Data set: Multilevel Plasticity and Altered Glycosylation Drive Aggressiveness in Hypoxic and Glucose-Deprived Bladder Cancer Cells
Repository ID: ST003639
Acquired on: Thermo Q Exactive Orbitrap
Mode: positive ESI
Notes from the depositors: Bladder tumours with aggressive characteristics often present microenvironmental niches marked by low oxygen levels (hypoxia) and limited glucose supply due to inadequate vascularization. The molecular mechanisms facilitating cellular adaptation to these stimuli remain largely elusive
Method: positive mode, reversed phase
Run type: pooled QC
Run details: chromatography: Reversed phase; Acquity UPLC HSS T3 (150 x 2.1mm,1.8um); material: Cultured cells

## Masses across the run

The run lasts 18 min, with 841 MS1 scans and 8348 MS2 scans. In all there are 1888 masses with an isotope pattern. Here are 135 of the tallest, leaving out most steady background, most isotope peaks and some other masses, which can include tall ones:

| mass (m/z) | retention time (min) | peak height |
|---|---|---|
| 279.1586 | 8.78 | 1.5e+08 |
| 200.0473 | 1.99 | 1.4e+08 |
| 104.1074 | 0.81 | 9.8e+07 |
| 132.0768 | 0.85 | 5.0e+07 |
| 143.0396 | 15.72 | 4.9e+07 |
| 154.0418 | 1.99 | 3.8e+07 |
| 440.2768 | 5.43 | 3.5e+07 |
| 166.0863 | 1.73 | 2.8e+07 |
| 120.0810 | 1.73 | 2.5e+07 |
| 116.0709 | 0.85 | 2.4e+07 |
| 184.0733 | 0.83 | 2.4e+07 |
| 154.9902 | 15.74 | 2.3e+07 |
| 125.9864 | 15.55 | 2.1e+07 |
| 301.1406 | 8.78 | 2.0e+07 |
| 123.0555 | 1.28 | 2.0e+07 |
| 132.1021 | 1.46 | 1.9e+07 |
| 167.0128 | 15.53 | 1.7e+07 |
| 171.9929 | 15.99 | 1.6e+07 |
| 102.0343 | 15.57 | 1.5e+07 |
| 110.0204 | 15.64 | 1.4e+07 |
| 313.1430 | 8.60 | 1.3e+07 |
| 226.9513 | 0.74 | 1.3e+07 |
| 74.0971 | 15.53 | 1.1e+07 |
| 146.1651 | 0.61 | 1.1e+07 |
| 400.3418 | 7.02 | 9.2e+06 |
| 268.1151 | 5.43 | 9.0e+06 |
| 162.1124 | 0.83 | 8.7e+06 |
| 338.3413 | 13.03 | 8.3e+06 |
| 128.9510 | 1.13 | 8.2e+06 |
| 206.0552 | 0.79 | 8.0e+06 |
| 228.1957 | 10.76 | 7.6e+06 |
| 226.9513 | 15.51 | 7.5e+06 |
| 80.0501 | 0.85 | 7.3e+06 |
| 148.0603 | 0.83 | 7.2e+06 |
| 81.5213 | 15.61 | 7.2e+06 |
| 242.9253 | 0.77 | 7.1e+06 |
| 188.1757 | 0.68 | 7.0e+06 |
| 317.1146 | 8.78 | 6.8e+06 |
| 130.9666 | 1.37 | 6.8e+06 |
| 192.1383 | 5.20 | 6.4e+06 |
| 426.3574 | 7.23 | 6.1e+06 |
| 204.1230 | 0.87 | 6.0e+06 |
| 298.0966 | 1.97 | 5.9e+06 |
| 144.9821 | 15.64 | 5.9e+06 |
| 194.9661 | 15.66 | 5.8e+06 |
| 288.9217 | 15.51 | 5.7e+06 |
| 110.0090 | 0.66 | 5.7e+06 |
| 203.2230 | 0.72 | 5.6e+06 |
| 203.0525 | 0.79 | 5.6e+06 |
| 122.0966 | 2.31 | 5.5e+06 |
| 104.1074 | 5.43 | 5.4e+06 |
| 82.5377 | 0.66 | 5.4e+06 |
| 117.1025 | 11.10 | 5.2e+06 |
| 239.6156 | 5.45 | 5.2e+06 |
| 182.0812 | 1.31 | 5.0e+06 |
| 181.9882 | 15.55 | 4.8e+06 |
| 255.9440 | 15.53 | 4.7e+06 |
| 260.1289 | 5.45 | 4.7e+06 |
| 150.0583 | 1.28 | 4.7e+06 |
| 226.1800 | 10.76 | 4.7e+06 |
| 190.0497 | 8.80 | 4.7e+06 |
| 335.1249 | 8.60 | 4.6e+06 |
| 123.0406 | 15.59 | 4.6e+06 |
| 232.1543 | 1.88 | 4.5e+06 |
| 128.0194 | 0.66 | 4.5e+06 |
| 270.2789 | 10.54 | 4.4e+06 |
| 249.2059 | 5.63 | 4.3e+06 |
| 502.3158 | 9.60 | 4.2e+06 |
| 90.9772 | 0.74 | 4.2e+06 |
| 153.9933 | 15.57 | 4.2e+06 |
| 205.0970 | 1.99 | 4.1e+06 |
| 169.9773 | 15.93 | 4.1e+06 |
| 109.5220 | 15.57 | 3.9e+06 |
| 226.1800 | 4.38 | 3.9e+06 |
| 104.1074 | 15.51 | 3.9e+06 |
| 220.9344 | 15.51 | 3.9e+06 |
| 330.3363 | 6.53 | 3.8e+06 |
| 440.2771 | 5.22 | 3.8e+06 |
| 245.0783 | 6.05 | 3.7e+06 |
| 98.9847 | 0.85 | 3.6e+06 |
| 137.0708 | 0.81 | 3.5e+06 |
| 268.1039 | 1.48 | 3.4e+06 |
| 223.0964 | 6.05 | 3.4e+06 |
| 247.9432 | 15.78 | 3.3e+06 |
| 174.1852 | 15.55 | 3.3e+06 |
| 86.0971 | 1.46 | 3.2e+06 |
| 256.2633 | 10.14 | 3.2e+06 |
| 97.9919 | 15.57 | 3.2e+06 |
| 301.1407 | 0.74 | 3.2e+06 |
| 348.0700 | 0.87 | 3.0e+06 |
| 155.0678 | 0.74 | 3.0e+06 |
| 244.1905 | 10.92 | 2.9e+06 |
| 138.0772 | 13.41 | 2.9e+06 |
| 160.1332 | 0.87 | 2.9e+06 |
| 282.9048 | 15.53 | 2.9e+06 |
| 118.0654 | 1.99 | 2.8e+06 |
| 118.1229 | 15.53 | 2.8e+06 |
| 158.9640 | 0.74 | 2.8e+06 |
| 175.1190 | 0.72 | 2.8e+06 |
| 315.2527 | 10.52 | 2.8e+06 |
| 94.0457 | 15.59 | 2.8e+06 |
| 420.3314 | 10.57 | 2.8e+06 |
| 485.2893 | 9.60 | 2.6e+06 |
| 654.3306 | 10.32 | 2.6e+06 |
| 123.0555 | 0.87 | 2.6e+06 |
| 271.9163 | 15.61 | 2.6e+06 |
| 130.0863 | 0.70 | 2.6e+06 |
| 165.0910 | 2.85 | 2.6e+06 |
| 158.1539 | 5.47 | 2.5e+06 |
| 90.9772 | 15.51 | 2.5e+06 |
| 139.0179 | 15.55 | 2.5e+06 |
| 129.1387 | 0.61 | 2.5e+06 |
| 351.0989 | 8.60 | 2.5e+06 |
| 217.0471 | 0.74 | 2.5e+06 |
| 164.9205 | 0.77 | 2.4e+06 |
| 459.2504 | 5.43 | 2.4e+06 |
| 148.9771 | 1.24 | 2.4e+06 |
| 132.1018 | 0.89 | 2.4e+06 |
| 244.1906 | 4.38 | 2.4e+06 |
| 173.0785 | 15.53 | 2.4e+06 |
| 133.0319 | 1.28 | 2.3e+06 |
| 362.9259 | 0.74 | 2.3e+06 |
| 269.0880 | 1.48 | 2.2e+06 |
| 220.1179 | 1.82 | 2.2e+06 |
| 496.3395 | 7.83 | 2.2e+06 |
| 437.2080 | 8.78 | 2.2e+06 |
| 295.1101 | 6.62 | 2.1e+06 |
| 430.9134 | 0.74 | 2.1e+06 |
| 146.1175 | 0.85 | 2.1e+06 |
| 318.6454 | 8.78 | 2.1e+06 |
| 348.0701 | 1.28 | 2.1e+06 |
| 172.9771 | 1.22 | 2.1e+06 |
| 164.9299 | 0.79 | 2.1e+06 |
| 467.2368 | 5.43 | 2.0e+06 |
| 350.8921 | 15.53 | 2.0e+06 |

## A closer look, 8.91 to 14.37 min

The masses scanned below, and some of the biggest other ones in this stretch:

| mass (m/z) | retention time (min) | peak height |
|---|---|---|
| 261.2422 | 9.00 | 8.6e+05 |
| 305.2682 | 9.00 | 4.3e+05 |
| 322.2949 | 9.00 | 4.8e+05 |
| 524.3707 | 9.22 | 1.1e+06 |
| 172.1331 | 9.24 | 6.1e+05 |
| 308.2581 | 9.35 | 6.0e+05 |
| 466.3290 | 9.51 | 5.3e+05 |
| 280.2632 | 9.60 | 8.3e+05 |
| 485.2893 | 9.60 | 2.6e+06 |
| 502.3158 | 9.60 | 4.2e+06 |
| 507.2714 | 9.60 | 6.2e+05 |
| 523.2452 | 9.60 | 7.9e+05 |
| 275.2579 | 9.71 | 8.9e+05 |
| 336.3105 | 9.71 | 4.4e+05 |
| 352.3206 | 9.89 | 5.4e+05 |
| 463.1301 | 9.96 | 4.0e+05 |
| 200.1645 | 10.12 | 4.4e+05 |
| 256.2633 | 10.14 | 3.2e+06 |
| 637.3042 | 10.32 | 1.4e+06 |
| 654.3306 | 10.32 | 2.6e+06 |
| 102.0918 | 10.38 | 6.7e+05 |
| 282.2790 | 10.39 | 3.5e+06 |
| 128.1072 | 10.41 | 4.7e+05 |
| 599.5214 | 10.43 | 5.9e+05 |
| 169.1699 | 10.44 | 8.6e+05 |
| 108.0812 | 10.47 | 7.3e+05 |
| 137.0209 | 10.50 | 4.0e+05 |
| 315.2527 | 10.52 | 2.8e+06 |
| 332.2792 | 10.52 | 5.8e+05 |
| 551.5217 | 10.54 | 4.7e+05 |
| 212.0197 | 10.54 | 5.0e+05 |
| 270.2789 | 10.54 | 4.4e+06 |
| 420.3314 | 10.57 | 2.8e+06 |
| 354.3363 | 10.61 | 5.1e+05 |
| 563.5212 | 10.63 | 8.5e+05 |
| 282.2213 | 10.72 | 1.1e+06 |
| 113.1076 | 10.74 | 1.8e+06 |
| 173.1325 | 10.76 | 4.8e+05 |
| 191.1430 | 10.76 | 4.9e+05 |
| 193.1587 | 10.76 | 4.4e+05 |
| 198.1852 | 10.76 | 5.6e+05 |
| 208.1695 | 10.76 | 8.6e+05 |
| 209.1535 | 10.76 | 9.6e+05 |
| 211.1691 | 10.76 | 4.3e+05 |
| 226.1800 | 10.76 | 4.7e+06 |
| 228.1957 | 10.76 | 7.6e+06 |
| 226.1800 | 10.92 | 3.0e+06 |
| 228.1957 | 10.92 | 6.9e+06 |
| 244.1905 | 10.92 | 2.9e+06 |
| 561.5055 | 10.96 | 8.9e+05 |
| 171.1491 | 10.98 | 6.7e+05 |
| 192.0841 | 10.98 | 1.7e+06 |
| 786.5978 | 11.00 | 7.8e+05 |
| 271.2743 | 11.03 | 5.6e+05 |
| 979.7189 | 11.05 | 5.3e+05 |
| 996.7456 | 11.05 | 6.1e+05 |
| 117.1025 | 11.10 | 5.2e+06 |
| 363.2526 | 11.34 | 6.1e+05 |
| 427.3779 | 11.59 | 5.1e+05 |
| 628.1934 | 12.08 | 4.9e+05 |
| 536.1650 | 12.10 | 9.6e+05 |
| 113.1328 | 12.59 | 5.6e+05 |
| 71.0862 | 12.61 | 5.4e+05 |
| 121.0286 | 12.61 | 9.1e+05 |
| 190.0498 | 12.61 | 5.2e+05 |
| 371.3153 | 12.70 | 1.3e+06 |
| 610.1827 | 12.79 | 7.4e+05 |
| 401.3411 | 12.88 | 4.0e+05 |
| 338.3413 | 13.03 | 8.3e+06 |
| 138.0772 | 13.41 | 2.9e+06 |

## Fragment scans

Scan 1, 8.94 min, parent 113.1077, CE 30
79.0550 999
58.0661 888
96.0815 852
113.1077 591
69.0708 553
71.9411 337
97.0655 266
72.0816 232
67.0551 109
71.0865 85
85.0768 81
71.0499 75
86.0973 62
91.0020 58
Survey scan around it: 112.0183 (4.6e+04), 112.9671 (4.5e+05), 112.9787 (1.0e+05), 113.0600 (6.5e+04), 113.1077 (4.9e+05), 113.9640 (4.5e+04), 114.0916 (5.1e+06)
Composition C6H13N2+; not identified further. This scan alone may not settle the call. The spectrum may be mixed.
Fragment ions:
- 58.0661: C3H8N+ loss of C3H5N
- 67.0551: C5H7+ loss of CH6N2
- 69.0708: C5H9+ loss of CH4N2
- 71.0865: C5H11+ loss of CH2N2
- 72.0816: C4H10N+ loss of C2H3N
- 85.0768: C4H9N2+ loss of C2H4
- 86.0973: C5H12N+ loss of HCN
- 96.0815: C6H10N+ loss of NH3
- 113.1077: precursor

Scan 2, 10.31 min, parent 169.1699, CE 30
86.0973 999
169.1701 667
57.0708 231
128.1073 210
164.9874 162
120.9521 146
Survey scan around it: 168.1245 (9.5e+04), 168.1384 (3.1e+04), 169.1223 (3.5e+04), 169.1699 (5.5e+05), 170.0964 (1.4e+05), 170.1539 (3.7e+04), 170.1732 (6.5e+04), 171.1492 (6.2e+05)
Composition C10H21N2+; not identified further.
Fragment ions:
- 57.0708: C4H9+
- 86.0973: C5H12N+ loss of C5H9N
- 169.1701: precursor
Possible structures for C10H20N2 [M+H]+ (probability):
- 3-(methylamino)-2-propan-2-ylhexanenitrile, CCCC(NC)C(C#N)C(C)C 13%
- 4-Piperidinopiperidine, C1CCN(C2CCNCC2)CC1 9%
- none of these 78%

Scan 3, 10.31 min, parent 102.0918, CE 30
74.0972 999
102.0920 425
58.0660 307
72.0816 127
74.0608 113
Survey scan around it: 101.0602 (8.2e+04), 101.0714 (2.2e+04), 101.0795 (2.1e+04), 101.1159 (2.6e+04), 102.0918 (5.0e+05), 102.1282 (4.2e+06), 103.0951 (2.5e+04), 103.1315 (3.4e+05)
Composition C5H12NO+; not identified further.
Fragment ions:
- 58.0660: C3H8N+ loss of C2H4O
- 72.0816: C4H10N+ loss of CH2O
- 74.0608: C3H8NO+ loss of C2H4
- 74.0972: C4H12N+ loss of CO
- 102.0920: precursor

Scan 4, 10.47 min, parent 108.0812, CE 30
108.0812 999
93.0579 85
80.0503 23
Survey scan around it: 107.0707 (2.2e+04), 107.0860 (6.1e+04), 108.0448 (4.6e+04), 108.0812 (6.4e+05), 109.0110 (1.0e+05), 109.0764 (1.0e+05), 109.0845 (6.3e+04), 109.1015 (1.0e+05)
C7H10N+; most likely C7H9N as [M+H]+. No structure assigned.
Fragment ions:
- 80.0503: C5H6N+ loss of C2H4
- 93.0579: C6H7N+•
- 108.0812: precursor
Possible structures for C7H9N [M+H]+ (probability):
- 3-ethylpyridine, CCc1cccnc1 37%
- N-Methylaniline, CNc1ccccc1 6%
- 4-Methylaniline, Cc1ccc(N)cc1 5%
- none of these 52%

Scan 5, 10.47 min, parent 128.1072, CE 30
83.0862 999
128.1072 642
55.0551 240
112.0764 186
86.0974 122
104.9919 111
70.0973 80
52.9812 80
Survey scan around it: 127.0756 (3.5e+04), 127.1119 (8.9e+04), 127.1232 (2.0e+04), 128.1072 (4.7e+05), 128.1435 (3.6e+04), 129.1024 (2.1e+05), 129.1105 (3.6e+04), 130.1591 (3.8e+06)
[M+H]+ of C7H13NO; best candidate, uncertain: N-Cyclohexylformamide, O=CNC1CCCCC1.
Fragment ions:
- 55.0551: C4H7+ loss of C3H7NO
- 83.0862: C6H11+ loss of CH3NO
- 86.0974: C5H12N+ loss of C2H2O
- 112.0764: C6H10NO+ loss of CH4
- 128.1072: precursor
Possible structures for C7H13NO [M+H]+ (probability):
- N-Cyclohexylformamide, O=CNC1CCCCC1 53%
- Cyclohexanecarboxamide, NC(=O)C1CCCCC1 4%
- none of these 43%

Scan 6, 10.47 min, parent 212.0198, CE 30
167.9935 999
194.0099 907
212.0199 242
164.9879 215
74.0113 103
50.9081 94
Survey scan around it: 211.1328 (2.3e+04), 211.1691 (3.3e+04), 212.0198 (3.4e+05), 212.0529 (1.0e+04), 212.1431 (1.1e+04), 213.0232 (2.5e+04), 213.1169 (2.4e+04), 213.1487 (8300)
C9H10NOS2+; most likely C9H9NOS2 as [M+H]+. No structure assigned.
Fragment ions:
- 167.9935: C7H6NS2+ loss of C2H4O
- 194.0099: C9H8NS2+ loss of H2O
- 212.0199: precursor
Possible structures for C9H9NOS2 [M+H]+ (probability):
- 2-(1,3-benzothiazol-2-ylsulfanyl)ethanol, OCCSc1nc2ccccc2s1 11%
- none of these 89%

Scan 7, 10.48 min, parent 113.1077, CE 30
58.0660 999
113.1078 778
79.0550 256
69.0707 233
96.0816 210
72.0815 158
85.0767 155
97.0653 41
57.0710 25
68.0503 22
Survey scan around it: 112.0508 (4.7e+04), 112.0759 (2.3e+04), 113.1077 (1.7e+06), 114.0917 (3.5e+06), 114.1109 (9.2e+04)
C6H13N2+; most likely C6H12N2 as [M+H]+. No structure assigned.
Fragment ions:
- 58.0660: C3H8N+ loss of C3H5N
- 69.0707: C5H9+ loss of CH4N2
- 72.0815: C4H10N+ loss of C2H3N
- 85.0767: C4H9N2+ loss of C2H4
- 96.0816: C6H10N+ loss of NH3
- 113.1078: precursor

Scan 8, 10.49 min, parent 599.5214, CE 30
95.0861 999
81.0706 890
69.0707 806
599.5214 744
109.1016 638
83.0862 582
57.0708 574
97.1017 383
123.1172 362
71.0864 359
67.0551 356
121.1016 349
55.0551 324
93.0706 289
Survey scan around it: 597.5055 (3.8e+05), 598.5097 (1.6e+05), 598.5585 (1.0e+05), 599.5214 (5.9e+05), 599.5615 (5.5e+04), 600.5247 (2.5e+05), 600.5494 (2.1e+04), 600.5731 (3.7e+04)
By mass alone: 123.1172 C9H15+, 121.1016 C9H13+, 109.1016 C8H13+, 97.1017 C7H13+, 95.0861 C7H11+, 93.0706 C7H9+, 83.0862 C6H11+, 81.0706 C6H9+, 71.0864 C5H11+, 69.0707 C5H9+, 67.0551 C5H7+, 57.0708 C4H9+, 55.0551 C4H7+.

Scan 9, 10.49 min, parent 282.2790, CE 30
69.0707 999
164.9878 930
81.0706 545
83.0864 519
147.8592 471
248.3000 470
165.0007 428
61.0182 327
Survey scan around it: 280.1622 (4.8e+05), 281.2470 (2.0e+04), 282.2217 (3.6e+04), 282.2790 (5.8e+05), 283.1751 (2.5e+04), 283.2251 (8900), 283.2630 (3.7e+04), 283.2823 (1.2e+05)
Composition C18H36NO+; not identified further. Some main peaks are unassigned, so the spectrum may be mixed.

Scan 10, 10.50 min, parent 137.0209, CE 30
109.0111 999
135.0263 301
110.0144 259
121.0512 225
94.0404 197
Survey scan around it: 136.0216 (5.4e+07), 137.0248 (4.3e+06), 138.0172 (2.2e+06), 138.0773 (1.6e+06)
Unassigned. The spectrum may be mixed.

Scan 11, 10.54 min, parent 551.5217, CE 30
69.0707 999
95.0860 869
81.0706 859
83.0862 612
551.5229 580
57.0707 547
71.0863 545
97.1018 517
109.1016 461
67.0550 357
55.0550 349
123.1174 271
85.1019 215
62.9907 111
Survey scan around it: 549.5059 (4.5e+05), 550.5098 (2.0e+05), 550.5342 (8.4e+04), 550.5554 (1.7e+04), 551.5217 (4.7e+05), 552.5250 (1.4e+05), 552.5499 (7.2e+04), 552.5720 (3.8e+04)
By mass alone: 123.1174 C9H15+, 109.1016 C8H13+, 97.1018 C7H13+, 95.0860 C7H11+, 85.1019 C6H13+, 83.0862 C6H11+, 81.0706 C6H9+, 71.0863 C5H11+, 69.0707 C5H9+, 67.0550 C5H7+, 57.0707 C4H9+, 55.0550 C4H7+. Ranked ion formulas (unconfirmed): C36H71OS+, score 0.29.

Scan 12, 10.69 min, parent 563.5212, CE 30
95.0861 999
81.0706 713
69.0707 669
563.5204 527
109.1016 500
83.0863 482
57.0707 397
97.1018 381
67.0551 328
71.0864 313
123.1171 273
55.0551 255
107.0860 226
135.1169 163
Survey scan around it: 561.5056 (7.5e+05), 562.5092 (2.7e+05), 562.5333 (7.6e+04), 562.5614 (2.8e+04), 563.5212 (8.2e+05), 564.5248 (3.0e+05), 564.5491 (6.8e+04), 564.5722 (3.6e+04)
By mass alone: 135.1169 C10H15+, 123.1171 C9H15+, 109.1016 C8H13+, 107.0860 C8H11+, 97.1018 C7H13+, 95.0861 C7H11+, 83.0863 C6H11+, 81.0706 C6H9+, 71.0864 C5H11+, 69.0707 C5H9+, 67.0551 C5H7+, 57.0707 C4H9+, 55.0551 C4H7+.

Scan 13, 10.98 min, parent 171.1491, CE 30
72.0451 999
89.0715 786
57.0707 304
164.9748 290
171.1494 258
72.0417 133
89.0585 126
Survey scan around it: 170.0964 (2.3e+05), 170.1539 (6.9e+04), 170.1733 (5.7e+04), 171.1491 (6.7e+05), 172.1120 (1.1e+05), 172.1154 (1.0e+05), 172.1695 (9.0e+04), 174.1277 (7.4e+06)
Best ion formula, uncertain: C9H19N2O+.
Fragment ions:
- 57.0707: C4H9+
- 72.0451: C3H6NO+ loss of C6H13N
- 89.0715: C3H9N2O+ loss of C6H10
- 171.1494: precursor
Possible structures for C9H18N2O [M+H]+ (probability):
- N,N,4,4,6-pentamethyl-5,6-dihydro-1,3-oxazin-2-amine, CC1CC(C)(C)N=C(N(C)C)O1 9%
- 3-Cyclohexyl-1,1-dimethylurea, CN(C)C(=O)NC1CCCCC1 5%
- none of these 86%

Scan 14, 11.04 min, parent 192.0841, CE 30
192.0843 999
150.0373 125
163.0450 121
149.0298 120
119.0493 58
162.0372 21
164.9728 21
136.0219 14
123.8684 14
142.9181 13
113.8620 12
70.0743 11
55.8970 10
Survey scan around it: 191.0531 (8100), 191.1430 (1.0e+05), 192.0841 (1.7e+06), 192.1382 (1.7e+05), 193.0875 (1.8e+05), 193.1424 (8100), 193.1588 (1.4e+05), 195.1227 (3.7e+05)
Composition C11H14NS+; not identified further.
Fragment ions:
- 136.0219: C7H6NS+ loss of C4H8
- 149.0298: C8H7NS+•
- 150.0373: C8H8NS+ loss of C3H6
- 162.0372: C9H8NS+ loss of C2H6
- 163.0450: C9H9NS+•
- 192.0843: precursor

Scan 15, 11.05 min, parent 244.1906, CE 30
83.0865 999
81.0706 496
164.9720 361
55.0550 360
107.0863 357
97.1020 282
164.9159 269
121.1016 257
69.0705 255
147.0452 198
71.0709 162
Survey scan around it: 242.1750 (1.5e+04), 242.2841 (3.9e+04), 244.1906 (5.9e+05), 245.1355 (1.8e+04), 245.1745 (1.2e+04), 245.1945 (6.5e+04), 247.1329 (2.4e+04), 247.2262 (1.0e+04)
Composition C13H26NO3+; not identified further.
Fragment ions:
- 55.0550: C4H7+
- 69.0705: C5H9+
- 81.0706: C6H9+
- 83.0865: C6H11+
- 97.1020: C7H13+
- 107.0863: C8H11+
- 121.1016: C9H13+

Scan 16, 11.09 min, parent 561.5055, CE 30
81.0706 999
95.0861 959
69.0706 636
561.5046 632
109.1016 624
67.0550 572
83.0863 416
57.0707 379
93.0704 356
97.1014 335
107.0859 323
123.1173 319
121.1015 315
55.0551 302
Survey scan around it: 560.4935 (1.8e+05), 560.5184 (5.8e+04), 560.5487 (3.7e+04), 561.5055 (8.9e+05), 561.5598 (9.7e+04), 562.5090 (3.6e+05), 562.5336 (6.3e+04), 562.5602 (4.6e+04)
By mass alone: 123.1173 C9H15+, 121.1015 C9H13+, 109.1016 C8H13+, 107.0859 C8H11+, 97.1014 C7H13+, 95.0861 C7H11+, 93.0704 C7H9+, 83.0863 C6H11+, 81.0706 C6H9+, 69.0706 C5H9+, 67.0550 C5H7+, 57.0707 C4H9+, 55.0551 C4H7+.

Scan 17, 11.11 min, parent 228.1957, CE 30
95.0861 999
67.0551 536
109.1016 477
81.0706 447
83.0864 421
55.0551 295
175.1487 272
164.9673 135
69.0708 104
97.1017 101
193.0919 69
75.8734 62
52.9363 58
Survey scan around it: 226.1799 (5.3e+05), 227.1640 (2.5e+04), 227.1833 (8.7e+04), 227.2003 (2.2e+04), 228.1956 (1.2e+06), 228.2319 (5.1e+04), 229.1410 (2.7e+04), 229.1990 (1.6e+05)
Composition C13H26NO2+; not identified further.
Fragment ions:
- 55.0551: C4H7+
- 67.0551: C5H7+
- 69.0708: C5H9+
- 81.0706: C6H9+
- 83.0864: C6H11+
- 95.0861: C7H11+
- 97.1017: C7H13+
- 109.1016: C8H13+
- 175.1487: C13H19+ loss of 2 H2O + NH3

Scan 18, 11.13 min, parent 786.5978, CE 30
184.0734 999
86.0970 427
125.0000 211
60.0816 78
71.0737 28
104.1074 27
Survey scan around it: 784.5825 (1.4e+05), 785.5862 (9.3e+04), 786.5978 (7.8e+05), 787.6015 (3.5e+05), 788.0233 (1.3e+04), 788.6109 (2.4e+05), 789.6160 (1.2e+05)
Fragments are those of a phosphatidylcholine. Mass fits PC 36:2, C44H84NO8P, as [M+H]+. Sum composition; the individual chains are not resolved.
Fragment ions:
- 60.0816: C3H10N+
- 86.0970: C5H12N+
- 125.0000: C2H6O4P+
- 184.0734: C5H15NO4P+

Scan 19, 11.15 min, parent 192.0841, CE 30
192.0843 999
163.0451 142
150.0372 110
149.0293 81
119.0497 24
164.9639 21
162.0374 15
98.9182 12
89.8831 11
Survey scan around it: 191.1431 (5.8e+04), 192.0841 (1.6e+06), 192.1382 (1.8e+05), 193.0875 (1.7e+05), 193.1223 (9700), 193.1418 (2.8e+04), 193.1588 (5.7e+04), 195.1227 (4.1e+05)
Composition C11H14NS+; not identified further.
Fragment ions:
- 149.0293: C8H7NS+•
- 150.0372: C8H8NS+ loss of C3H6
- 162.0374: C9H8NS+ loss of C2H6
- 163.0451: C9H9NS+•
- 192.0843: precursor

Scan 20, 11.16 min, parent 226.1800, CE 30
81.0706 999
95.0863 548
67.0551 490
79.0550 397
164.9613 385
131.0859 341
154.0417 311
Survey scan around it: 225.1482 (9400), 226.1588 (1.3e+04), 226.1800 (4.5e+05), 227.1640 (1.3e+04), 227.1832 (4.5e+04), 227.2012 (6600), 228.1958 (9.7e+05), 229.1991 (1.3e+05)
Composition C13H24NO2+; not identified further.
Fragment ions:
- 67.0551: C5H7+
- 79.0550: C6H7+
- 81.0706: C6H9+
- 95.0863: C7H11+
- 131.0859: C10H11+

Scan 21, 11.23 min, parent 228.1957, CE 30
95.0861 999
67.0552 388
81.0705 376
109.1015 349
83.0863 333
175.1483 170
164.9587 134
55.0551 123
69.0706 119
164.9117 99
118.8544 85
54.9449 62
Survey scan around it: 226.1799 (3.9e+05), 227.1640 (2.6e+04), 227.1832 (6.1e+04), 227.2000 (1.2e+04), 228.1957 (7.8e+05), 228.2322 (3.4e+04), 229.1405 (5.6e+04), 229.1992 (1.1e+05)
Composition C13H26NO2+; not identified further.
Fragment ions:
- 55.0551: C4H7+
- 67.0552: C5H7+
- 69.0706: C5H9+
- 81.0705: C6H9+
- 83.0863: C6H11+
- 95.0861: C7H11+
- 109.1015: C8H13+
- 175.1483: C13H19+ loss of 2 H2O + NH3

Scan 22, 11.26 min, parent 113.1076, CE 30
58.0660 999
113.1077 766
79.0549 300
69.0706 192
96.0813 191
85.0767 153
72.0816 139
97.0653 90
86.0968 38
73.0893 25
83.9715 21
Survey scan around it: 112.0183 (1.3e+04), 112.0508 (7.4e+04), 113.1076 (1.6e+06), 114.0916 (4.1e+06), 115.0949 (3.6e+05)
C6H13N2+; most likely C6H12N2 as [M+H]+. No structure assigned.
Fragment ions:
- 58.0660: C3H8N+ loss of C3H5N
- 69.0706: C5H9+ loss of CH4N2
- 72.0816: C4H10N+ loss of C2H3N
- 85.0767: C4H9N2+ loss of C2H4
- 96.0813: C6H10N+ loss of NH3
- 113.1077: precursor

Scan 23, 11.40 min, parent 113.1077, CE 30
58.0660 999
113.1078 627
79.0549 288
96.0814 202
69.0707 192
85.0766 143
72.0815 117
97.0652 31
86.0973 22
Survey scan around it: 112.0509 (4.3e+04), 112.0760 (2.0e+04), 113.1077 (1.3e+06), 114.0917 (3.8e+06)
C6H13N2+; most likely C6H12N2 as [M+H]+. No structure assigned.
Fragment ions:
- 58.0660: C3H8N+ loss of C3H5N
- 69.0707: C5H9+ loss of CH4N2
- 72.0815: C4H10N+ loss of C2H3N
- 85.0766: C4H9N2+ loss of C2H4
- 96.0814: C6H10N+ loss of NH3
- 113.1078: precursor

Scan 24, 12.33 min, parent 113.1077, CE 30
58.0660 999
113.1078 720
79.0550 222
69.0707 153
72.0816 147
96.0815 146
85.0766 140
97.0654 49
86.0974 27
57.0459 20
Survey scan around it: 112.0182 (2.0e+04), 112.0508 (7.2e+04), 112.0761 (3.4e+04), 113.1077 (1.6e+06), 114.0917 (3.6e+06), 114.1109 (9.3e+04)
C6H13N2+; most likely C6H12N2 as [M+H]+. No structure assigned.
Fragment ions:
- 58.0660: C3H8N+ loss of C3H5N
- 69.0707: C5H9+ loss of CH4N2
- 72.0816: C4H10N+ loss of C2H3N
- 85.0766: C4H9N2+ loss of C2H4
- 96.0815: C6H10N+ loss of NH3
- 113.1078: precursor

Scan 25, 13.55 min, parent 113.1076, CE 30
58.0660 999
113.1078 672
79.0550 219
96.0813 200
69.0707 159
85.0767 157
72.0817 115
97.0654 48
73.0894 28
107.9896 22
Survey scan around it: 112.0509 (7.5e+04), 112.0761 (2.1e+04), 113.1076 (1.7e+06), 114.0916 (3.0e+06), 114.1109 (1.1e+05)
C6H13N2+; most likely C6H12N2 as [M+H]+. No structure assigned.
Fragment ions:
- 58.0660: C3H8N+ loss of C3H5N
- 69.0707: C5H9+ loss of CH4N2
- 72.0817: C4H10N+ loss of C2H3N
- 85.0767: C4H9N2+ loss of C2H4
- 96.0813: C6H10N+ loss of NH3
- 113.1078: precursor

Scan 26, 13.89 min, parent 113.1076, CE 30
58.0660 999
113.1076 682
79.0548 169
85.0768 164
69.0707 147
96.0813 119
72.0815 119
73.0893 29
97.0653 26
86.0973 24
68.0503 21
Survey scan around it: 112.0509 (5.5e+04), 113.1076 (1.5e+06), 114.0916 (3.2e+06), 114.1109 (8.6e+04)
C6H13N2+; most likely C6H12N2 as [M+H]+. No structure assigned.
Fragment ions:
- 58.0660: C3H8N+ loss of C3H5N
- 69.0707: C5H9+ loss of CH4N2
- 72.0815: C4H10N+ loss of C2H3N
- 85.0768: C4H9N2+ loss of C2H4
- 96.0813: C6H10N+ loss of NH3
- 113.1076: precursor

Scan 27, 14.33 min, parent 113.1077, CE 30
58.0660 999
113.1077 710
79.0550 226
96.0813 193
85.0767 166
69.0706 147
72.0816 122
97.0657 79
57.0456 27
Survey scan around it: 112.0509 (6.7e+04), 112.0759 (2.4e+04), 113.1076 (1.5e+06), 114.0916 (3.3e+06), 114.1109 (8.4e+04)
C6H13N2+; most likely C6H12N2 as [M+H]+. No structure assigned.
Fragment ions:
- 58.0660: C3H8N+ loss of C3H5N
- 69.0706: C5H9+ loss of CH4N2
- 72.0816: C4H10N+ loss of C2H3N
- 85.0767: C4H9N2+ loss of C2H4
- 96.0813: C6H10N+ loss of NH3
- 113.1077: precursor

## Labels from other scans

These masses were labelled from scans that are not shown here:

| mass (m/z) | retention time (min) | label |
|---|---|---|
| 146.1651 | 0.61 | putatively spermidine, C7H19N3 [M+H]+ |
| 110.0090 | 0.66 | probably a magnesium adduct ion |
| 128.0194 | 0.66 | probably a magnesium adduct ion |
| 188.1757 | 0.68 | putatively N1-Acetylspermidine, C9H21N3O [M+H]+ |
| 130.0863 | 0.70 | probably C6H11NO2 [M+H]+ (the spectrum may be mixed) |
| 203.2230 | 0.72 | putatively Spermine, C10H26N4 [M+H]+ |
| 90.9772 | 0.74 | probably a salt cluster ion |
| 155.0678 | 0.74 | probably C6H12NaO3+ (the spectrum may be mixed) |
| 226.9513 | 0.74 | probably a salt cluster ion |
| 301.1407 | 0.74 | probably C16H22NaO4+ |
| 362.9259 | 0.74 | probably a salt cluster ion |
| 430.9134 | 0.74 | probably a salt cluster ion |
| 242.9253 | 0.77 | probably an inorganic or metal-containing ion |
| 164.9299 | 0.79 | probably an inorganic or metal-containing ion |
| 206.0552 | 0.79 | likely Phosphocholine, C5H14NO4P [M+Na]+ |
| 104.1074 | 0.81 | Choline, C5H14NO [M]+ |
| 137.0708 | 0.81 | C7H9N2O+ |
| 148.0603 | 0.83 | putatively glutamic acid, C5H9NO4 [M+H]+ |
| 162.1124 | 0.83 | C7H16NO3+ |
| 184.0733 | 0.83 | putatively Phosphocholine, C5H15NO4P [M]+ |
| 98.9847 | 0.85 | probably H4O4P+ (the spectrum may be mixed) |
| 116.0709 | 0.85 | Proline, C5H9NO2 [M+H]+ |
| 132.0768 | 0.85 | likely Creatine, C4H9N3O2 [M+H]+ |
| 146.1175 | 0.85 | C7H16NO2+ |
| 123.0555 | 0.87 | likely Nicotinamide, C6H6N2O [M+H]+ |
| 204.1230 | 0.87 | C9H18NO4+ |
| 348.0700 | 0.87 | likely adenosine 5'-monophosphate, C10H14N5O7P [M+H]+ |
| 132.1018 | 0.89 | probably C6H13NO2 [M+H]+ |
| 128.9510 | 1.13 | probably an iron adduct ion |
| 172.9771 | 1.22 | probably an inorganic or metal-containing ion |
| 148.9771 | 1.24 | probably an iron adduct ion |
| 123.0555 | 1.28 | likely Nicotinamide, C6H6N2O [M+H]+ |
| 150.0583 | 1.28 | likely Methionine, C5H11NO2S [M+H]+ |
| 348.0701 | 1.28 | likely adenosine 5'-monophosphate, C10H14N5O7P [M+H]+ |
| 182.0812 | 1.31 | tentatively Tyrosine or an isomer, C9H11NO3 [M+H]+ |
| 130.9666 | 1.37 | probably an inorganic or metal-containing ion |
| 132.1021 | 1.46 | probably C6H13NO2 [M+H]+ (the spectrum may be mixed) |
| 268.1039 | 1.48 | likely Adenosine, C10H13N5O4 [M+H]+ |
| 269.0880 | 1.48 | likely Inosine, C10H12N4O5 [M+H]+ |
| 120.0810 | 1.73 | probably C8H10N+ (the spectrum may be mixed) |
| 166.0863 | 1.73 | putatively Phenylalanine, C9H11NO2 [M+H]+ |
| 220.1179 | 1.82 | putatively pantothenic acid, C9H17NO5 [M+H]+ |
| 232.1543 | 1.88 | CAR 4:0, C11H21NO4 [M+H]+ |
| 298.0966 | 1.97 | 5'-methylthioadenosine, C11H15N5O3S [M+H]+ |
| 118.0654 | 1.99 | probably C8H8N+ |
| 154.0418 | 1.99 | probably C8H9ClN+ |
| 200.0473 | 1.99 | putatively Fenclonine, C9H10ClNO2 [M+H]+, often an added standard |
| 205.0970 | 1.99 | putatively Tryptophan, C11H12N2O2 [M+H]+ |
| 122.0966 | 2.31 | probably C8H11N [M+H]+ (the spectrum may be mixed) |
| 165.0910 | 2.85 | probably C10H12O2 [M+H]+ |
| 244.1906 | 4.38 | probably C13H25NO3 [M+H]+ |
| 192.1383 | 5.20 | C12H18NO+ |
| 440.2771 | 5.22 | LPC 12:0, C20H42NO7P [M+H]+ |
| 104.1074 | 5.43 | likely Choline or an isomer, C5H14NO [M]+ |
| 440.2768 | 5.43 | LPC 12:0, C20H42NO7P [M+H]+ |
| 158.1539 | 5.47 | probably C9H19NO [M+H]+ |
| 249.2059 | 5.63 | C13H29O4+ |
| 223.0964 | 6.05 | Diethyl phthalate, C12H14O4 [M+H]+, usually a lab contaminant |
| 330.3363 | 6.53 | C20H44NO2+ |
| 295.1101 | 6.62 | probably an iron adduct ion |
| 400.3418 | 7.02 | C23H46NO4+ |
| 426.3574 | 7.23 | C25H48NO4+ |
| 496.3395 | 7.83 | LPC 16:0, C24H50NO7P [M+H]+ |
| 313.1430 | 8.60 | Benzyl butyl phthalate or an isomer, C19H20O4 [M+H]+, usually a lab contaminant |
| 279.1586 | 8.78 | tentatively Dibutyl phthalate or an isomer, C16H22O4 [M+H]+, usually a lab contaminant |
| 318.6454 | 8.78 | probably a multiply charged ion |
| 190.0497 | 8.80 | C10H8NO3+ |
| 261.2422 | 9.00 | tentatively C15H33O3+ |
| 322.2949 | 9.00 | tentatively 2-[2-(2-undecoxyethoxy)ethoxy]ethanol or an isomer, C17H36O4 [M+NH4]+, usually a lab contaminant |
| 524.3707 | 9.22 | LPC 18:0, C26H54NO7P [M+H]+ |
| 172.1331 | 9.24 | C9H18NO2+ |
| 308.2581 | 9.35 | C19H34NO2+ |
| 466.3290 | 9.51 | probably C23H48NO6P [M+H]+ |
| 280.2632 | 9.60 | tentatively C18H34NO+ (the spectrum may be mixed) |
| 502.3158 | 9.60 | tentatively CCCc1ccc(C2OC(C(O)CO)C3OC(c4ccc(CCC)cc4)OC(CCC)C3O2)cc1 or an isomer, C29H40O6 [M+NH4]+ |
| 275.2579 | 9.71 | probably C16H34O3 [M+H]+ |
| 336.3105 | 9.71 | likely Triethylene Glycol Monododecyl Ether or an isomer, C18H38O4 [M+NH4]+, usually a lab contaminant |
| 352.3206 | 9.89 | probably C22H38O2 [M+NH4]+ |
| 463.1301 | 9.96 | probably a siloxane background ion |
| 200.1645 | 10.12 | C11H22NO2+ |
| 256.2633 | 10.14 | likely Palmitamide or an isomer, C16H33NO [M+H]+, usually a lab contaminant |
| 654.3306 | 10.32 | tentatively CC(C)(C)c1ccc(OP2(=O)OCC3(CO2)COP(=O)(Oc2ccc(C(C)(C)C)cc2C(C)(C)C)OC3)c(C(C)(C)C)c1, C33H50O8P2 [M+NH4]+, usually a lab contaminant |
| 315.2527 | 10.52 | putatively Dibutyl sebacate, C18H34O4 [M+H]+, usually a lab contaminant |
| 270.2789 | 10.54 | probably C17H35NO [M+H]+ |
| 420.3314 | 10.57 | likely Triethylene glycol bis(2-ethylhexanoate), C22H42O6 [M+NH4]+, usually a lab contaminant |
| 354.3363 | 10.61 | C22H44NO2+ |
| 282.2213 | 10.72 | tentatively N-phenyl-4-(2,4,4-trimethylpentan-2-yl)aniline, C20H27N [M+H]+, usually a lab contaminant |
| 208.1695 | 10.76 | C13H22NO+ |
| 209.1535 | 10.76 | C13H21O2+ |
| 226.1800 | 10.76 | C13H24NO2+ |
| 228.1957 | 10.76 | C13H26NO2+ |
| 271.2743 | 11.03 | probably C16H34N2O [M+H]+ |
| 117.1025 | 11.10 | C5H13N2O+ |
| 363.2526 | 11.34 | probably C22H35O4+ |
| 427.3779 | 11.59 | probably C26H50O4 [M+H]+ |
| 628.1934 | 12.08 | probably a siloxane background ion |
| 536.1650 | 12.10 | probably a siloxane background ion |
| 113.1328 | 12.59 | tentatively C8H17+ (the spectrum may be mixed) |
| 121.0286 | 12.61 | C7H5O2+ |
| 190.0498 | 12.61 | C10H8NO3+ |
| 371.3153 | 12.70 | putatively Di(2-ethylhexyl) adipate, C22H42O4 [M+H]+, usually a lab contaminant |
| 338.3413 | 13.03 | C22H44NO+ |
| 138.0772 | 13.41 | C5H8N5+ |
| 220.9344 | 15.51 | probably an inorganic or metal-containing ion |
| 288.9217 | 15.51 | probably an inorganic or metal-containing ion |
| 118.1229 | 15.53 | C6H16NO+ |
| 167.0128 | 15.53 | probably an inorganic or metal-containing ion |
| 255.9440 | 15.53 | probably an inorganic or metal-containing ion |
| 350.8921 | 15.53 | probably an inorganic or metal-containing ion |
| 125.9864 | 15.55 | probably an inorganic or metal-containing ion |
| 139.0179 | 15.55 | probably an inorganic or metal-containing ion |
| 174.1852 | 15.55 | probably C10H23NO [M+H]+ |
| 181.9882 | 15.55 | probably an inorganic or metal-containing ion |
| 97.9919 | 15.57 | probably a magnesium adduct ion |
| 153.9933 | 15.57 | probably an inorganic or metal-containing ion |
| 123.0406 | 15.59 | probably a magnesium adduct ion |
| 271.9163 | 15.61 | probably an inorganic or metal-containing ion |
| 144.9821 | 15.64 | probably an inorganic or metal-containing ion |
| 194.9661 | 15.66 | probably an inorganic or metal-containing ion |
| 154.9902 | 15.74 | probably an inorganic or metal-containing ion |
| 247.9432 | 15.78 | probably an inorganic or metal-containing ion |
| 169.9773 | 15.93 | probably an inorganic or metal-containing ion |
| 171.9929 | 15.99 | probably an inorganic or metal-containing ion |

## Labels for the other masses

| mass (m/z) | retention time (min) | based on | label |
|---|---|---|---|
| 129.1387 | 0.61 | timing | probably [M+H-NH3]+ of the molecule that gives 146.1651 (putatively spermidine) |
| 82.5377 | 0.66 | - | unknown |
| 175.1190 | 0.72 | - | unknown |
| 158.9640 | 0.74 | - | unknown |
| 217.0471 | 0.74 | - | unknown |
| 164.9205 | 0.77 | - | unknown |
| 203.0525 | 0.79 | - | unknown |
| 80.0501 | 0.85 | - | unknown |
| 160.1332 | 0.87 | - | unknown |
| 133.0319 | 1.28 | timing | probably [M+H-NH3]+ of the molecule that gives 150.0583 (likely Methionine) |
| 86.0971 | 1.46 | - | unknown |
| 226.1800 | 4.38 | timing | probably [M+H-H2O]+ of the molecule that gives 244.1906 (C13H25NO3) |
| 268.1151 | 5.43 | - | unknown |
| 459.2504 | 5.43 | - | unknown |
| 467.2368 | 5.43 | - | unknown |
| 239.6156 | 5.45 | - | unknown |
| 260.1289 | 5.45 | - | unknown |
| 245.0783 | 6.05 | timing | probably [M+Na]+ of the molecule that gives 223.0964 (Diethyl phthalate), usually a lab contaminant |
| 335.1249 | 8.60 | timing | probably [M+Na]+ of the molecule that gives 313.1430 (Benzyl butyl phthalate or an isomer), usually a lab contaminant |
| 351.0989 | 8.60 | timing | probably [M+K]+ of the molecule that gives 313.1430 (Benzyl butyl phthalate or an isomer), usually a lab contaminant |
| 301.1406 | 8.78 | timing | probably [M+Na]+ of the molecule that gives 279.1586 (tentatively Dibutyl phthalate or an isomer), usually a lab contaminant |
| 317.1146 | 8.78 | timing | probably [M+K]+ of the molecule that gives 279.1586 (tentatively Dibutyl phthalate or an isomer), usually a lab contaminant |
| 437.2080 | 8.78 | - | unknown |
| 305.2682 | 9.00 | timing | probably [M+H]+ of the molecule that gives 322.2949 (tentatively 2-[2-(2-undecoxyethoxy)ethoxy]ethanol or an isomer), usually a lab contaminant |
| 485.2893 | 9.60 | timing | probably [M+H]+ of the molecule that gives 502.3158 (C29H40O6) |
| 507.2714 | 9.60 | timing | probably [M+Na]+ of the molecule that gives 502.3158 (C29H40O6) |
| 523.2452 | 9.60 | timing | probably [M+K]+ of the molecule that gives 502.3158 (C29H40O6) |
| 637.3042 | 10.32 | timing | probably [M+H]+ of the molecule that gives 654.3306 (C33H50O8P2), usually a lab contaminant |
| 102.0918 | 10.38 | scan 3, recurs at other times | C5H12NO+ (perhaps background, or a peak's tail) |
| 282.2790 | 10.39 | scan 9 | probably C18H36NO+ (the spectrum may be mixed) |
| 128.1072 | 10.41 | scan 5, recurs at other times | tentatively N-Cyclohexylformamide, C7H13NO [M+H]+ (perhaps background, or a peak's tail) |
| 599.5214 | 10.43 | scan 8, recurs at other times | unknown (perhaps background, or a peak's tail) |
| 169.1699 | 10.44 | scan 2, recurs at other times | C10H21N2+ (perhaps background, or a peak's tail) |
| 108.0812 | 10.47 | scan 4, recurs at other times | probably C7H9N [M+H]+ (perhaps background, or a peak's tail) |
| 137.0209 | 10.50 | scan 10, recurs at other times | unknown (perhaps background, or a peak's tail) |
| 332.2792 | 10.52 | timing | probably [M+NH4]+ of the molecule that gives 315.2527 (putatively Dibutyl sebacate), usually a lab contaminant |
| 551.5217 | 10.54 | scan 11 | unknown |
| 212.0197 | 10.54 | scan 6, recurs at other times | probably C9H9NOS2 [M+H]+ (perhaps background, or a peak's tail) |
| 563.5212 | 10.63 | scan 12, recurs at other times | unknown (perhaps background, or a peak's tail) |
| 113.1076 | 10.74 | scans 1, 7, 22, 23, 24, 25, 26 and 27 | probably C6H12N2 [M+H]+ |
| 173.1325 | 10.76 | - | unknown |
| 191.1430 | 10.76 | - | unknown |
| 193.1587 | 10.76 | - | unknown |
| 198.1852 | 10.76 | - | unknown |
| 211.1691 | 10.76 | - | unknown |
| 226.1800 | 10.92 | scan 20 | C13H24NO2+ |
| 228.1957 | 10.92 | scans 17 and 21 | C13H26NO2+ |
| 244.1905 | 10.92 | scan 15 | C13H26NO3+ |
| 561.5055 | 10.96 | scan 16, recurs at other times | unknown (perhaps background, or a peak's tail) |
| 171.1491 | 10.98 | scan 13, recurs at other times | tentatively C9H19N2O+ (perhaps background, or a peak's tail) |
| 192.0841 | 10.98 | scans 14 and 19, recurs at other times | C11H14NS+ (perhaps background, or a peak's tail) |
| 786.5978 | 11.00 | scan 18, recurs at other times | PC 36:2, C44H84NO8P [M+H]+ (perhaps background, or a peak's tail) |
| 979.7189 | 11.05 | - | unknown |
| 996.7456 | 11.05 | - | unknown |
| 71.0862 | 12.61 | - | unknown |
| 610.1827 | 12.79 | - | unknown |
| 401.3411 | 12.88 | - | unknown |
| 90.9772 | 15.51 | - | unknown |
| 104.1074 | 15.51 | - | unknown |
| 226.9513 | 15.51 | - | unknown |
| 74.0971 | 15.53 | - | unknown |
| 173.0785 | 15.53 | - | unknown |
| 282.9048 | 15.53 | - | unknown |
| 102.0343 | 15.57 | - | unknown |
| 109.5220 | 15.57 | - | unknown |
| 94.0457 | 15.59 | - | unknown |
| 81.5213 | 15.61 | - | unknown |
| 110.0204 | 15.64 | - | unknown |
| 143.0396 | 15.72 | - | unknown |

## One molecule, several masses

- At 0.61 min, 2 masses probably come from one molecule, putatively spermidine (C7H19N3): 146.1651 [M+H]+ and 129.1387 [M+H-NH3]+.
- At 1.28 min, 2 masses probably come from one molecule, likely Methionine (C5H11NO2S): 150.0583 [M+H]+ and 133.0319 [M+H-NH3]+.
- At 4.38 min, 2 masses probably come from one molecule, C13H25NO3: 244.1906 [M+H]+ and 226.1800 [M+H-H2O]+.
- At 6.05 min, 2 masses probably come from one molecule, Diethyl phthalate (C12H14O4), usually a lab contaminant: 223.0964 [M+H]+ and 245.0783 [M+Na]+.
- At 8.60 min, 3 masses probably come from one molecule, Benzyl butyl phthalate or an isomer (C19H20O4), usually a lab contaminant: 313.1430 [M+H]+, 335.1249 [M+Na]+ and 351.0989 [M+K]+.
- At 8.78 min, 3 masses probably come from one molecule, tentatively Dibutyl phthalate or an isomer (C16H22O4), usually a lab contaminant: 279.1586 [M+H]+, 301.1406 [M+Na]+ and 317.1146 [M+K]+.
- At 9.00 min, 2 masses probably come from one molecule, tentatively 2-[2-(2-undecoxyethoxy)ethoxy]ethanol or an isomer (C17H36O4), usually a lab contaminant: 322.2949 [M+NH4]+ and 305.2682 [M+H]+.
- At 9.60 min, 4 masses probably come from one molecule, tentatively CCCc1ccc(C2OC(C(O)CO)C3OC(c4ccc(CCC)cc4)OC(CCC)C3O2)cc1 or an isomer (C29H40O6): 502.3158 [M+NH4]+, 485.2893 [M+H]+, 507.2714 [M+Na]+ and 523.2452 [M+K]+.
- At 10.32 min, 2 masses probably come from one molecule, tentatively CC(C)(C)c1ccc(OP2(=O)OCC3(CO2)COP(=O)(Oc2ccc(C(C)(C)C)cc2C(C)(C)C)OC3)c(C(C)(C)C)c1 (C33H50O8P2), usually a lab contaminant: 654.3306 [M+NH4]+ and 637.3042 [M+H]+.
- At 10.52 min, 2 masses probably come from one molecule, putatively Dibutyl sebacate (C18H34O4), usually a lab contaminant: 315.2527 [M+H]+ and 332.2792 [M+NH4]+.